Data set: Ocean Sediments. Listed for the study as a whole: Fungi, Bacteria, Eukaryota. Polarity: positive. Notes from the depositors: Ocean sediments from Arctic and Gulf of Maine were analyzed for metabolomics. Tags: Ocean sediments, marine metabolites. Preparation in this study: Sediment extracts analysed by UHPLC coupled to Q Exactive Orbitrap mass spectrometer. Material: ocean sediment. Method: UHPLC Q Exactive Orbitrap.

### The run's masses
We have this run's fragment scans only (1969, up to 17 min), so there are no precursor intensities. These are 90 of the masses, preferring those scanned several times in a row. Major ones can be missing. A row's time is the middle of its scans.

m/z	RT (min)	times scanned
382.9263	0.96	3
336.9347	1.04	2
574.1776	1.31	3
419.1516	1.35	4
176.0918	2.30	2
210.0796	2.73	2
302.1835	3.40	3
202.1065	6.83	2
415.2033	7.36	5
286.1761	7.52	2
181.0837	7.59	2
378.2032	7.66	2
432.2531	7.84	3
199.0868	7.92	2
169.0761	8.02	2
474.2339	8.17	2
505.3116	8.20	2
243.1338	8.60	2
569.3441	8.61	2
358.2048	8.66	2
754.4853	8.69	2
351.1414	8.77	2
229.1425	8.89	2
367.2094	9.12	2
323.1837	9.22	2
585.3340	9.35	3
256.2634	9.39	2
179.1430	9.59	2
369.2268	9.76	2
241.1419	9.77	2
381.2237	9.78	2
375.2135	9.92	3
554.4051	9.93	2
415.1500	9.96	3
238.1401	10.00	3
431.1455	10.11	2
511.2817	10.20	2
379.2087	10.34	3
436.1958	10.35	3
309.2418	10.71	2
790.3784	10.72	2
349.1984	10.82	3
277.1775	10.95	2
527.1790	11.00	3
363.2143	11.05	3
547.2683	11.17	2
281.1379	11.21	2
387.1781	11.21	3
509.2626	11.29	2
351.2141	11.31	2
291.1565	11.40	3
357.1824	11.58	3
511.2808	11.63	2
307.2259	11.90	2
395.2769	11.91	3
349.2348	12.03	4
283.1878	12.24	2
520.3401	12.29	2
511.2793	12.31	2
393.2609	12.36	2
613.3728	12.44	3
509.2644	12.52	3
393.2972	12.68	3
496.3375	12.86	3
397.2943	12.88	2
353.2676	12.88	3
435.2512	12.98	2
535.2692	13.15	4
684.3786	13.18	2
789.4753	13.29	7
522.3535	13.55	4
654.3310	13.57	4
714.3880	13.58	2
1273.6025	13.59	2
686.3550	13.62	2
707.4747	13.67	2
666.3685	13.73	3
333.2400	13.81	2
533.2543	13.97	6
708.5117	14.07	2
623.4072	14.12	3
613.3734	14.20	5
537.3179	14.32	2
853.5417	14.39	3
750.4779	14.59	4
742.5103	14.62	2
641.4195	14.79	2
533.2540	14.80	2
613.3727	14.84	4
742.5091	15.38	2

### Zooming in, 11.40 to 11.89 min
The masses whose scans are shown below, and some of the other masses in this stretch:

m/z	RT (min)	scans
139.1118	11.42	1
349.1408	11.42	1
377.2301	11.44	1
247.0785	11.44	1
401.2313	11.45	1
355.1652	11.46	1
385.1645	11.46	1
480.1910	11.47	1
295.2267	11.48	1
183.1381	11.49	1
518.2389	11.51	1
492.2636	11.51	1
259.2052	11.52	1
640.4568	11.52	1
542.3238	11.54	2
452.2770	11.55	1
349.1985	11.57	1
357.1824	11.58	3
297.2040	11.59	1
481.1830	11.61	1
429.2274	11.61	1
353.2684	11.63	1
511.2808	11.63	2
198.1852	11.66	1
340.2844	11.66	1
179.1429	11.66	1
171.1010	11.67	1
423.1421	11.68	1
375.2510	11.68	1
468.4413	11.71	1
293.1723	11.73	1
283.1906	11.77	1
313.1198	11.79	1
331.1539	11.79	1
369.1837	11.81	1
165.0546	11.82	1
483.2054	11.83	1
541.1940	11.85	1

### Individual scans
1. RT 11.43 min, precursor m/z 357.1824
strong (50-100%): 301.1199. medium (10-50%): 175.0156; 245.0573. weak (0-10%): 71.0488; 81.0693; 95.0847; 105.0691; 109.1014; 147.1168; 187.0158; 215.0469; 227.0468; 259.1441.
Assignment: Neutral losses: C4H8 to 301.1199. Ranked ion formulas (unconfirmed): C18H30O5P+, score 0.65. The first would be C18H29O5P as [M+H]+. Assuming C18H30O5P+: peaks explained: 301.1199 C14H22O5P+, 245.0573 C10H14O5P+, 175.0156 C6H8O4P+, 71.0488 C4H7O+.

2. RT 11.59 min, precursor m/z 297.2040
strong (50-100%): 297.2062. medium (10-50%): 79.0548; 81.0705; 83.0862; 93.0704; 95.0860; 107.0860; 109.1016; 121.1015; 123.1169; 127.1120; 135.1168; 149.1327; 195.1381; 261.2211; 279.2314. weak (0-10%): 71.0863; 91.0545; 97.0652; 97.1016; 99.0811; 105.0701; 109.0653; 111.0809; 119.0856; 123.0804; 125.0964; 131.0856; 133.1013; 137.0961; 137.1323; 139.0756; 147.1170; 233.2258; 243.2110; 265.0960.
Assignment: Low-mass fragments fit 137.1323 C10H17+, 127.1120 C8H15O+, 99.0811 C6H11O+, 97.1016 C7H13+, 97.0652 C6H9O+, 95.0860 C7H11+, 93.0704 C7H9+, 91.0545 C7H7+, 83.0862 C6H11+, 81.0705 C6H9+, 79.0548 C6H7+.

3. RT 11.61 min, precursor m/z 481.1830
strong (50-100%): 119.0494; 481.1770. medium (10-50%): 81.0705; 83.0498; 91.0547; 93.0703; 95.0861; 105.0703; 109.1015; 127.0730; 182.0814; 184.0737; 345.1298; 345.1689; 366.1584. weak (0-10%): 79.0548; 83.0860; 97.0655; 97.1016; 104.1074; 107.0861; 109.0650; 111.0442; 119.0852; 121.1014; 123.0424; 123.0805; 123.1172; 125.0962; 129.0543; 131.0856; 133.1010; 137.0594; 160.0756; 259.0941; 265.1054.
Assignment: Low-mass fragments fit 160.0756 C10H10NO+, 133.1010 C10H13+, 131.0856 C10H11+, 125.0962 C8H13O+, 123.1172 C9H15+, 123.0805 C8H11O+, 121.1014 C9H13+, 111.0442 C6H7O2+, 109.1015 C8H13+, 109.0650 C7H9O+, 107.0861 C8H11+, 105.0703 C8H9+, 104.1074 C5H14NO+, 97.0655 C6H9O+, 95.0861 C7H11+, 93.0703 C7H9+, 91.0547 C7H7+, 83.0860 C6H11+, 83.0498 C5H7O+, 81.0705 C6H9+, 79.0548 C6H7+.

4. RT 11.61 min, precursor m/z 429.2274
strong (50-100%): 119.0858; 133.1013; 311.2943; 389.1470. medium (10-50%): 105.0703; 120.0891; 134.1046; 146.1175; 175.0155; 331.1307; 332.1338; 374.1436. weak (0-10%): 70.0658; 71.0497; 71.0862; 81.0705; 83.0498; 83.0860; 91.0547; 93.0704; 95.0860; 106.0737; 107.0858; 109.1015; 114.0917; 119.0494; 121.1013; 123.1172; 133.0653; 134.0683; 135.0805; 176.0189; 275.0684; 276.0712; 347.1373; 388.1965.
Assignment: Low-mass fragments fit 146.1175 C7H16NO2+, 135.0805 C9H11O+, 133.1013 C10H13+, 119.0858 C9H11+, 109.1015 C8H13+, 105.0703 C8H9+, 95.0860 C7H11+, 91.0547 C7H7+, 83.0498 C5H7O+.

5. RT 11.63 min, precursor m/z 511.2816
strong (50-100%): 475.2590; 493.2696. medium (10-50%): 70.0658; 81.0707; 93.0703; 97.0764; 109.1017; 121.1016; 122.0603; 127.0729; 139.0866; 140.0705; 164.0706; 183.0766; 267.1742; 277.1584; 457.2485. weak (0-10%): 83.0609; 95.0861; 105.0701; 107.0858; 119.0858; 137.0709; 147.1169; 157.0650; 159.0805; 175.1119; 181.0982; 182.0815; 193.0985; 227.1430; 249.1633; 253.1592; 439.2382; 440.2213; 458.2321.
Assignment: Likely formula C29H38N2O6 ([M+H]+, ion C29H39N2O6+). (p = 0.99).
Assigned peaks:
- 493.2696 = C29H37N2O5+
- 475.2590 = C29H35N2O4+
- 458.2321 = C29H32NO4+
- 457.2485 = C29H33N2O3+
- 439.2382 = C29H31N2O2+
- 277.1584 = C20H21O+
- 267.1742 = C19H23O+
- 253.1592 = C18H21O+
- 249.1633 = C19H21+
- 227.1430 = C16H19O+
- 193.0985 = C10H13N2O2+
- 183.0766 = C8H11N2O3+
- 182.0815 = C9H12NO3+
- 181.0982 = C9H13N2O2+
- 175.1119 = C12H15O+
- 164.0706 = C9H10NO2+
- 159.0805 = C11H11O+
- 157.0650 = C11H9O+
- 147.1169 = C11H15+
- 140.0705 = C7H10NO2+
- 139.0866 = C7H11N2O+
- 137.0709 = C7H9N2O+
- 122.0603 = C7H8NO+
- 121.1016 = C9H13+
- 119.0858 = C9H11+
- 109.1017 = C8H13+
- 107.0858 = C8H11+
- 105.0701 = C8H9+
- 97.0764 = C5H9N2+
- 95.0861 = C7H11+
- 93.0703 = C7H9+
- 83.0609 = C4H7N2+
- 81.0707 = C6H9+
- 70.0658 = C4H8N+

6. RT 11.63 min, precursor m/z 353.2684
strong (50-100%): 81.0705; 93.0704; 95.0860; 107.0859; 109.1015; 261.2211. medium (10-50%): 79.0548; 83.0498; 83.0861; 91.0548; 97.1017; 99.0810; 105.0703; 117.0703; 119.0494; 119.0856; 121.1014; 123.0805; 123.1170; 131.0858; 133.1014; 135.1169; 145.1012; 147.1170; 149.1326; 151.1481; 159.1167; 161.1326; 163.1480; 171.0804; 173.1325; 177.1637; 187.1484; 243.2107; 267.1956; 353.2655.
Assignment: Lipid MG 18:3 (C21H36O4, [M+H]+); chains and positions are not fixed. (p = 0.91).
Assigned peaks:
- 353.2655 = precursor
- 267.1956 = C16H27O3+
- 261.2211 = C18H29O+
- 243.2107 = C18H27+
- 187.1484 = C14H19+
- 177.1637 = C13H21+
- 173.1325 = C13H17+
- 171.0804 = C12H11O+
- 163.1480 = C12H19+
- 161.1326 = C12H17+
- 159.1167 = C12H15+
- 151.1481 = C11H19+
- 149.1326 = C11H17+
- 147.1170 = C11H15+
- 145.1012 = C11H13+
- 135.1169 = C10H15+
- 133.1014 = C10H13+
- 131.0858 = C10H11+
- 123.1170 = C9H15+
- 123.0805 = C8H11O+
- 121.1014 = C9H13+
- 119.0856 = C9H11+
- 119.0494 = C8H7O+
- 117.0703 = C9H9+
- 109.1015 = C8H13+
- 107.0859 = C8H11+
- 105.0703 = C8H9+
- 99.0810 = C6H11O+
- 97.1017 = C7H13+
- 95.0860 = C7H11+
- 93.0704 = C7H9+
- 91.0548 = C7H7+
- 83.0861 = C6H11+
- 83.0498 = C5H7O+
- 81.0705 = C6H9+
- 79.0548 = C6H7+

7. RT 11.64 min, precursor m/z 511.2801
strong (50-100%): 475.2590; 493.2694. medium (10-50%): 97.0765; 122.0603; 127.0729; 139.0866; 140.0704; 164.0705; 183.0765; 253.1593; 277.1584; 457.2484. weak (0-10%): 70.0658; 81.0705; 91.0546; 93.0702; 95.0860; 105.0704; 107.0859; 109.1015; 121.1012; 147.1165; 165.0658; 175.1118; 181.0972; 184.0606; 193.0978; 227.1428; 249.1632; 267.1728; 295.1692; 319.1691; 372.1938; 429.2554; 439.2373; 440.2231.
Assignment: Ion formula C29H39N2O6+; adduct and structure open. (p = 1.00).
Assigned peaks:
- 493.2694 = C29H37N2O5+
- 475.2590 = C29H35N2O4+
- 457.2484 = C29H33N2O3+
- 440.2231 = C29H30NO3+
- 429.2554 = C28H33N2O2+
- 319.1691 = C22H23O2+
- 295.1692 = C20H23O2+
- 277.1584 = C20H21O+
- 253.1593 = C18H21O+
- 227.1428 = C16H19O+
- 193.0978 = C10H13N2O2+
- 184.0606 = C8H10NO4+
- 183.0765 = C8H11N2O3+
- 181.0972 = C9H13N2O2+
- 175.1118 = C12H15O+
- 165.0658 = C8H9N2O2+
- 164.0705 = C9H10NO2+
- 147.1165 = C11H15+
- 140.0704 = C7H10NO2+
- 139.0866 = C7H11N2O+
- 122.0603 = C7H8NO+
- 121.1012 = C9H13+
- 109.1015 = C8H13+
- 107.0859 = C8H11+
- 105.0704 = C8H9+
- 97.0765 = C5H9N2+
- 95.0860 = C7H11+
- 93.0702 = C7H9+
- 91.0546 = C7H7+
- 81.0705 = C6H9+
- 70.0658 = C4H8N+

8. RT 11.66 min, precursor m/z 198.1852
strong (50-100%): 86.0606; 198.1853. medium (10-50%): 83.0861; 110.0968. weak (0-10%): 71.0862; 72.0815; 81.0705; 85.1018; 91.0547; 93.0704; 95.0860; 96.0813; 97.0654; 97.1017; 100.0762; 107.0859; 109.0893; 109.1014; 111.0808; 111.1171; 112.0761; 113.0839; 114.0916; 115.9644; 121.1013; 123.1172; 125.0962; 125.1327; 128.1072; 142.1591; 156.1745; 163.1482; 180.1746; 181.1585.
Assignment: Likely formula C12H23NO ([M+H]+, ion C12H24NO+). (p = 0.99).
Assigned peaks:
- 198.1853 = precursor
- 180.1746 = C12H22N+
- 163.1482 = C12H19+
- 128.1072 = C7H14NO+
- 121.1013 = C9H13+
- 114.0916 = C6H12NO+
- 112.0761 = C6H10NO+
- 111.1171 = C8H15+
- 111.0808 = C7H11O+
- 110.0968 = C7H12N+
- 107.0859 = C8H11+
- 100.0762 = C5H10NO+
- 97.1017 = C7H13+
- 97.0654 = C6H9O+
- 96.0813 = C6H10N+
- 95.0860 = C7H11+
- 93.0704 = C7H9+
- 91.0547 = C7H7+
- 86.0606 = C4H8NO+
- 85.1018 = C6H13+
- 83.0861 = C6H11+
- 72.0815 = C4H10N+
- 71.0862 = C5H11+

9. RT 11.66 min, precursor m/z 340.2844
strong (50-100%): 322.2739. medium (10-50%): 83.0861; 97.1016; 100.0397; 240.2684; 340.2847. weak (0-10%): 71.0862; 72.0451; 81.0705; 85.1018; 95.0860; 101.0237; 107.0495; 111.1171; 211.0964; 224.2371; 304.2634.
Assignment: Likely formula C20H37NO3 ([M+H]+, ion C20H38NO3+). (p = 0.89). Class: Fatty Acyls.
Structure candidates for C20H37NO3 [M+H]+, most likely first:
- CCCCCCC=CCCCCCCCCNC(=O)CCC(=O)O (in silico) 20%
- none of these 80%
Assigned peaks:
- 340.2847 = precursor
- 322.2739 = C20H36NO2+
- 240.2684 = C16H34N+
- 111.1171 = C8H15+
- 100.0397 = C4H6NO2+
- 97.1016 = C7H13+
- 83.0861 = C6H11+
- 72.0451 = C3H6NO+

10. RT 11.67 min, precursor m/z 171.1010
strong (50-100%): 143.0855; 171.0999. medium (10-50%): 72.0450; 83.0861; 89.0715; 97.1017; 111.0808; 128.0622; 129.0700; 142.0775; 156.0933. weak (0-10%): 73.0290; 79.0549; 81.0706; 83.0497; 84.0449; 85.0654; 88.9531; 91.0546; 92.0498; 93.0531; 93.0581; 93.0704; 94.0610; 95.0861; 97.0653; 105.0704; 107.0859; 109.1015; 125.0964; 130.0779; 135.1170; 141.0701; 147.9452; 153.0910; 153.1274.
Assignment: Neutral losses: C2H4O2 to 111.0808, C2H2O3 to 97.1017. Low-mass fragments fit 125.0964 C8H13O+, 111.0808 C7H11O+, 107.0859 C8H11+, 105.0704 C8H9+, 97.1017 C7H13+, 97.0653 C6H9O+, 93.0704 C7H9+, 85.0654 C5H9O+, 83.0861 C6H11+, 79.0549 C6H7+, 73.0290 C3H5O2+.

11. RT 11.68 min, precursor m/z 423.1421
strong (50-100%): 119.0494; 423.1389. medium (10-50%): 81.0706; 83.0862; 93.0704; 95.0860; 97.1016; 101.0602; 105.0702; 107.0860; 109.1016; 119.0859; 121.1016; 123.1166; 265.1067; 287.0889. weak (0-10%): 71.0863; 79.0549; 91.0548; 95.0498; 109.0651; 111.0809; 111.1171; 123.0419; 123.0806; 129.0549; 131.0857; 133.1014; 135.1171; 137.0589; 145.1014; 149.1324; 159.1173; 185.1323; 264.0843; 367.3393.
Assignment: Low-mass fragments fit 159.1173 C12H15+, 149.1324 C11H17+, 145.1014 C11H13+, 135.1171 C10H15+, 133.1014 C10H13+, 131.0857 C10H11+, 129.0549 C6H9O3+, 123.1166 C9H15+, 123.0806 C8H11O+, 121.1016 C9H13+, 119.0859 C9H11+, 111.1171 C8H15+, 111.0809 C7H11O+, 109.1016 C8H13+, 109.0651 C7H9O+, 107.0860 C8H11+, 105.0702 C8H9+, 101.0602 C5H9O2+, 97.1016 C7H13+, 95.0860 C7H11+, 95.0498 C6H7O+, 93.0704 C7H9+, 91.0548 C7H7+, 83.0862 C6H11+, 81.0706 C6H9+, 79.0549 C6H7+. Ranked ion formulas (unconfirmed): C22H24NaO7+, score 0.09. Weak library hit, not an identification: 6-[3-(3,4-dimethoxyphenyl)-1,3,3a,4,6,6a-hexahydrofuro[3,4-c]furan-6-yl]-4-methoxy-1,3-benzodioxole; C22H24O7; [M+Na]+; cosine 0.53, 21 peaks.

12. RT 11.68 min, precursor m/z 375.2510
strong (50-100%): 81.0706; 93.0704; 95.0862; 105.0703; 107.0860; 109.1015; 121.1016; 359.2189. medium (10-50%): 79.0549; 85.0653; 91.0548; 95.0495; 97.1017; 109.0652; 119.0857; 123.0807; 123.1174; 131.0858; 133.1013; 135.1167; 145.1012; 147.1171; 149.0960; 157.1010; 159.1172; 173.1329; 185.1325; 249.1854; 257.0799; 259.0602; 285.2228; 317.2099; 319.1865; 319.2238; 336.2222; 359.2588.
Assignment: Comes out with scan 6, and together they fit one molecule, C21H36O4, as [M+H]+ there and [M+Na]+ here. The ion is then C21H36NaO4+.
Assigned peaks:
- 317.2099 = C18H30NaO3+
- 285.2228 = C20H29O+
- 249.1854 = C16H25O2+
- 185.1325 = C14H17+
- 173.1329 = C13H17+
- 159.1172 = C12H15+
- 157.1010 = C12H13+
- 149.0960 = C10H13O+
- 147.1171 = C11H15+
- 145.1012 = C11H13+
- 135.1167 = C10H15+
- 133.1013 = C10H13+
- 131.0858 = C10H11+
- 123.1174 = C9H15+
- 123.0807 = C8H11O+
- 121.1016 = C9H13+
- 119.0857 = C9H11+
- 109.1015 = C8H13+
- 109.0652 = C7H9O+
- 107.0860 = C8H11+
- 105.0703 = C8H9+
- 97.1017 = C7H13+
- 95.0862 = C7H11+
- 95.0495 = C6H7O+
- 93.0704 = C7H9+
- 91.0548 = C7H7+
- 85.0653 = C5H9O+
- 81.0706 = C6H9+
- 79.0549 = C6H7+

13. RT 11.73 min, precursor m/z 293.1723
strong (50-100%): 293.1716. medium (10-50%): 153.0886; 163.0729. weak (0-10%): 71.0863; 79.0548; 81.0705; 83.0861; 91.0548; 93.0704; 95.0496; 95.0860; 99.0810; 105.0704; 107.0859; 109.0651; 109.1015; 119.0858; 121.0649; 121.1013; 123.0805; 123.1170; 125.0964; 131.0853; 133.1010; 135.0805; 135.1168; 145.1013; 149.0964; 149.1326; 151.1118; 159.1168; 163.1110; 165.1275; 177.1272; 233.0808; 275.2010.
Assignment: Likely formula C15H26O4 ([M+Na]+, ion C15H26NaO4+). (p = 0.95).
Assigned peaks:
- 293.1716 = precursor
- 177.1272 = C12H17O+
- 165.1275 = C11H17O+
- 163.0729 = C8H12NaO2+
- 159.1168 = C12H15+
- 153.0886 = C7H14NaO2+
- 151.1118 = C10H15O+
- 149.1326 = C11H17+
- 149.0964 = C10H13O+
- 145.1013 = C11H13+
- 135.1168 = C10H15+
- 135.0805 = C9H11O+
- 133.1010 = C10H13+
- 131.0853 = C10H11+
- 125.0964 = C8H13O+
- 123.1170 = C9H15+
- 123.0805 = C8H11O+
- 121.1013 = C9H13+
- 121.0649 = C8H9O+
- 119.0858 = C9H11+
- 109.1015 = C8H13+
- 109.0651 = C7H9O+
- 107.0859 = C8H11+
- 105.0704 = C8H9+
- 99.0810 = C6H11O+
- 95.0860 = C7H11+
- 95.0496 = C6H7O+
- 93.0704 = C7H9+
- 91.0548 = C7H7+
- 83.0861 = C6H11+
- 81.0705 = C6H9+
- 79.0548 = C6H7+
- 71.0863 = C5H11+

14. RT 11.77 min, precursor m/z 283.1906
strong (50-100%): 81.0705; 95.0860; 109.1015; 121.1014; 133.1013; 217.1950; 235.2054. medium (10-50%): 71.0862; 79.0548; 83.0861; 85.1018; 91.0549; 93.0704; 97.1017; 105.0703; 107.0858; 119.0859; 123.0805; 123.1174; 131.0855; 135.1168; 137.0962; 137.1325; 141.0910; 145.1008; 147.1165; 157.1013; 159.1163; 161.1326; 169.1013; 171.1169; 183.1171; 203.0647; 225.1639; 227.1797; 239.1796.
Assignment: Ion formula C16H27O4+; adduct and structure open. (p = 0.92).
Assigned peaks:
- 183.1171 = C14H15+
- 171.1169 = C13H15+
- 169.1013 = C13H13+
- 161.1326 = C12H17+
- 147.1165 = C11H15+
- 145.1008 = C11H13+
- 141.0910 = C8H13O2+
- 137.1325 = C10H17+
- 137.0962 = C9H13O+
- 135.1168 = C10H15+
- 133.1013 = C10H13+
- 131.0855 = C10H11+
- 123.1174 = C9H15+
- 123.0805 = C8H11O+
- 121.1014 = C9H13+
- 119.0859 = C9H11+
- 109.1015 = C8H13+
- 107.0858 = C8H11+
- 105.0703 = C8H9+
- 97.1017 = C7H13+
- 95.0860 = C7H11+
- 93.0704 = C7H9+
- 91.0549 = C7H7+
- 85.1018 = C6H13+
- 83.0861 = C6H11+
- 81.0705 = C6H9+
- 79.0548 = C6H7+
- 71.0862 = C5H11+

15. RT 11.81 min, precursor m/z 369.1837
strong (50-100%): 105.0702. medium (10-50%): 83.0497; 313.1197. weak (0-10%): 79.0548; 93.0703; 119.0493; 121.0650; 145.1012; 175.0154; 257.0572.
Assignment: Low-mass fragments fit 121.0650 C8H9O+, 105.0702 C8H9+, 83.0497 C5H7O+. Ranked ion formulas (unconfirmed): C19H30O5P+, score 0.25.

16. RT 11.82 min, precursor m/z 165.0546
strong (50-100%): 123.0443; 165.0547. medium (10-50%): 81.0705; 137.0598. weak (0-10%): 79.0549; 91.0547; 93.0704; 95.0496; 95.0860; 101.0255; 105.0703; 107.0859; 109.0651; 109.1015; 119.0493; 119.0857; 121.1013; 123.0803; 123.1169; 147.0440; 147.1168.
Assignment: Ion formula C9H9O3+; adduct and structure open. (p = 1.00).
Assigned peaks:
- 165.0547 = precursor
- 147.0440 = C9H7O2+
- 137.0598 = C8H9O2+
- 123.0443 = C7H7O2+
- 119.0493 = C8H7O+
- 109.0651 = C7H9O+
- 95.0496 = C6H7O+
- 91.0547 = C7H7+
- 81.0705 = C6H9+

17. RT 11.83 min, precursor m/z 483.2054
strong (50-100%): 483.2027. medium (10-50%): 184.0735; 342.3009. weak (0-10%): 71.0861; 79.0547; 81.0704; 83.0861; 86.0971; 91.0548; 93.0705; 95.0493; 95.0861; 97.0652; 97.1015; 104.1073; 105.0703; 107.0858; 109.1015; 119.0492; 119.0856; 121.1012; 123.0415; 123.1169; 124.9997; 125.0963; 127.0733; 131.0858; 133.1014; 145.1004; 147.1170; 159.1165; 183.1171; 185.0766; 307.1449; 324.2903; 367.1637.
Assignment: Low-mass fragments fit 147.1170 C11H15+, 133.1014 C10H13+, 131.0858 C10H11+, 125.0963 C8H13O+, 123.1169 C9H15+, 121.1012 C9H13+, 119.0856 C9H11+, 109.1015 C8H13+, 107.0858 C8H11+, 105.0703 C8H9+, 104.1073 C5H14NO+, 97.1015 C7H13+, 97.0652 C6H9O+, 95.0861 C7H11+, 95.0493 C6H7O+, 93.0705 C7H9+, 91.0548 C7H7+, 86.0971 C5H12N+, 83.0861 C6H11+, 81.0704 C6H9+, 79.0547 C6H7+, 71.0861 C5H11+.

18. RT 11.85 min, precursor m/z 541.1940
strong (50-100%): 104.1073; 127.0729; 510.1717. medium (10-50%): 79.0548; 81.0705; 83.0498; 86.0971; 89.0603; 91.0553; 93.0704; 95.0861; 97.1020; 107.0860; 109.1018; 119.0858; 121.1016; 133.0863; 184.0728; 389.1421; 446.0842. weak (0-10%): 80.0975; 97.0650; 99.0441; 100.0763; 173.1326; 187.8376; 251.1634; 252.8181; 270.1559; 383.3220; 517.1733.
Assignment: Low-mass fragments fit 173.1326 C13H17+, 133.0863 C6H13O3+, 121.1016 C9H13+, 119.0858 C9H11+, 109.1018 C8H13+, 107.0860 C8H11+, 104.1073 C5H14NO+, 100.0763 C5H10NO+, 99.0441 C5H7O2+, 97.0650 C6H9O+, 95.0861 C7H11+, 93.0704 C7H9+, 89.0603 C4H9O2+, 86.0971 C5H12N+, 83.0498 C5H7O+, 81.0705 C6H9+, 79.0548 C6H7+.

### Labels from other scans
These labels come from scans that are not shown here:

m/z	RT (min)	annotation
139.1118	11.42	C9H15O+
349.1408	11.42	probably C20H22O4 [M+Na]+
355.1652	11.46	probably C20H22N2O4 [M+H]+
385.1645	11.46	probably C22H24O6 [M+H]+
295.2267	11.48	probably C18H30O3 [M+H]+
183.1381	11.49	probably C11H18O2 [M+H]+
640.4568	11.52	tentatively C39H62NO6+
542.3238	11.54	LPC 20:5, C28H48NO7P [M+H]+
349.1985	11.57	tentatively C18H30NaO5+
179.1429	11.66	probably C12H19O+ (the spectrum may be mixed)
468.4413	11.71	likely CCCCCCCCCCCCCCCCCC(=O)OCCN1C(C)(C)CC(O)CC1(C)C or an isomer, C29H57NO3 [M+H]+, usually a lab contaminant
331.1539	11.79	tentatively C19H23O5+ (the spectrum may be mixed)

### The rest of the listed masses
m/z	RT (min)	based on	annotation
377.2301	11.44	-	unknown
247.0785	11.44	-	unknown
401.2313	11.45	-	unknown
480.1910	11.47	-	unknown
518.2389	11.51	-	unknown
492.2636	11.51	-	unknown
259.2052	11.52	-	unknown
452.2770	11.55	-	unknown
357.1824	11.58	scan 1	unknown
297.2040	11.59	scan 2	unknown
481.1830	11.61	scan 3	unknown
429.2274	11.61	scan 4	unknown
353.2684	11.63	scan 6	MG 18:3, C21H36O4 [M+H]+
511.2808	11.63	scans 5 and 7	probably C29H38N2O6 [M+H]+
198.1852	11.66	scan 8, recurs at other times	probably C12H23NO [M+H]+ (perhaps background, or a peak's tail)
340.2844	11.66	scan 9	probably C20H37NO3 [M+H]+
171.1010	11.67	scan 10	unknown
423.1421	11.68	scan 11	unknown
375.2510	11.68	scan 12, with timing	probably [M+Na]+ of the molecule that gives 353.2684 (MG 18:3)
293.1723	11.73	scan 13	probably C15H26O4 [M+Na]+
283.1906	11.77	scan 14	C16H27O4+
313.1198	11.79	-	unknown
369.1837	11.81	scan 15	unknown
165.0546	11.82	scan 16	C9H9O3+
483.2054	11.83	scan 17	unknown
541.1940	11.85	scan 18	unknown

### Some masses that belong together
- At 11.63 min, 2 masses probably come from one molecule, MG 18:3 (C21H36O4): 353.2684 [M+H]+ and 375.2510 [M+Na]+.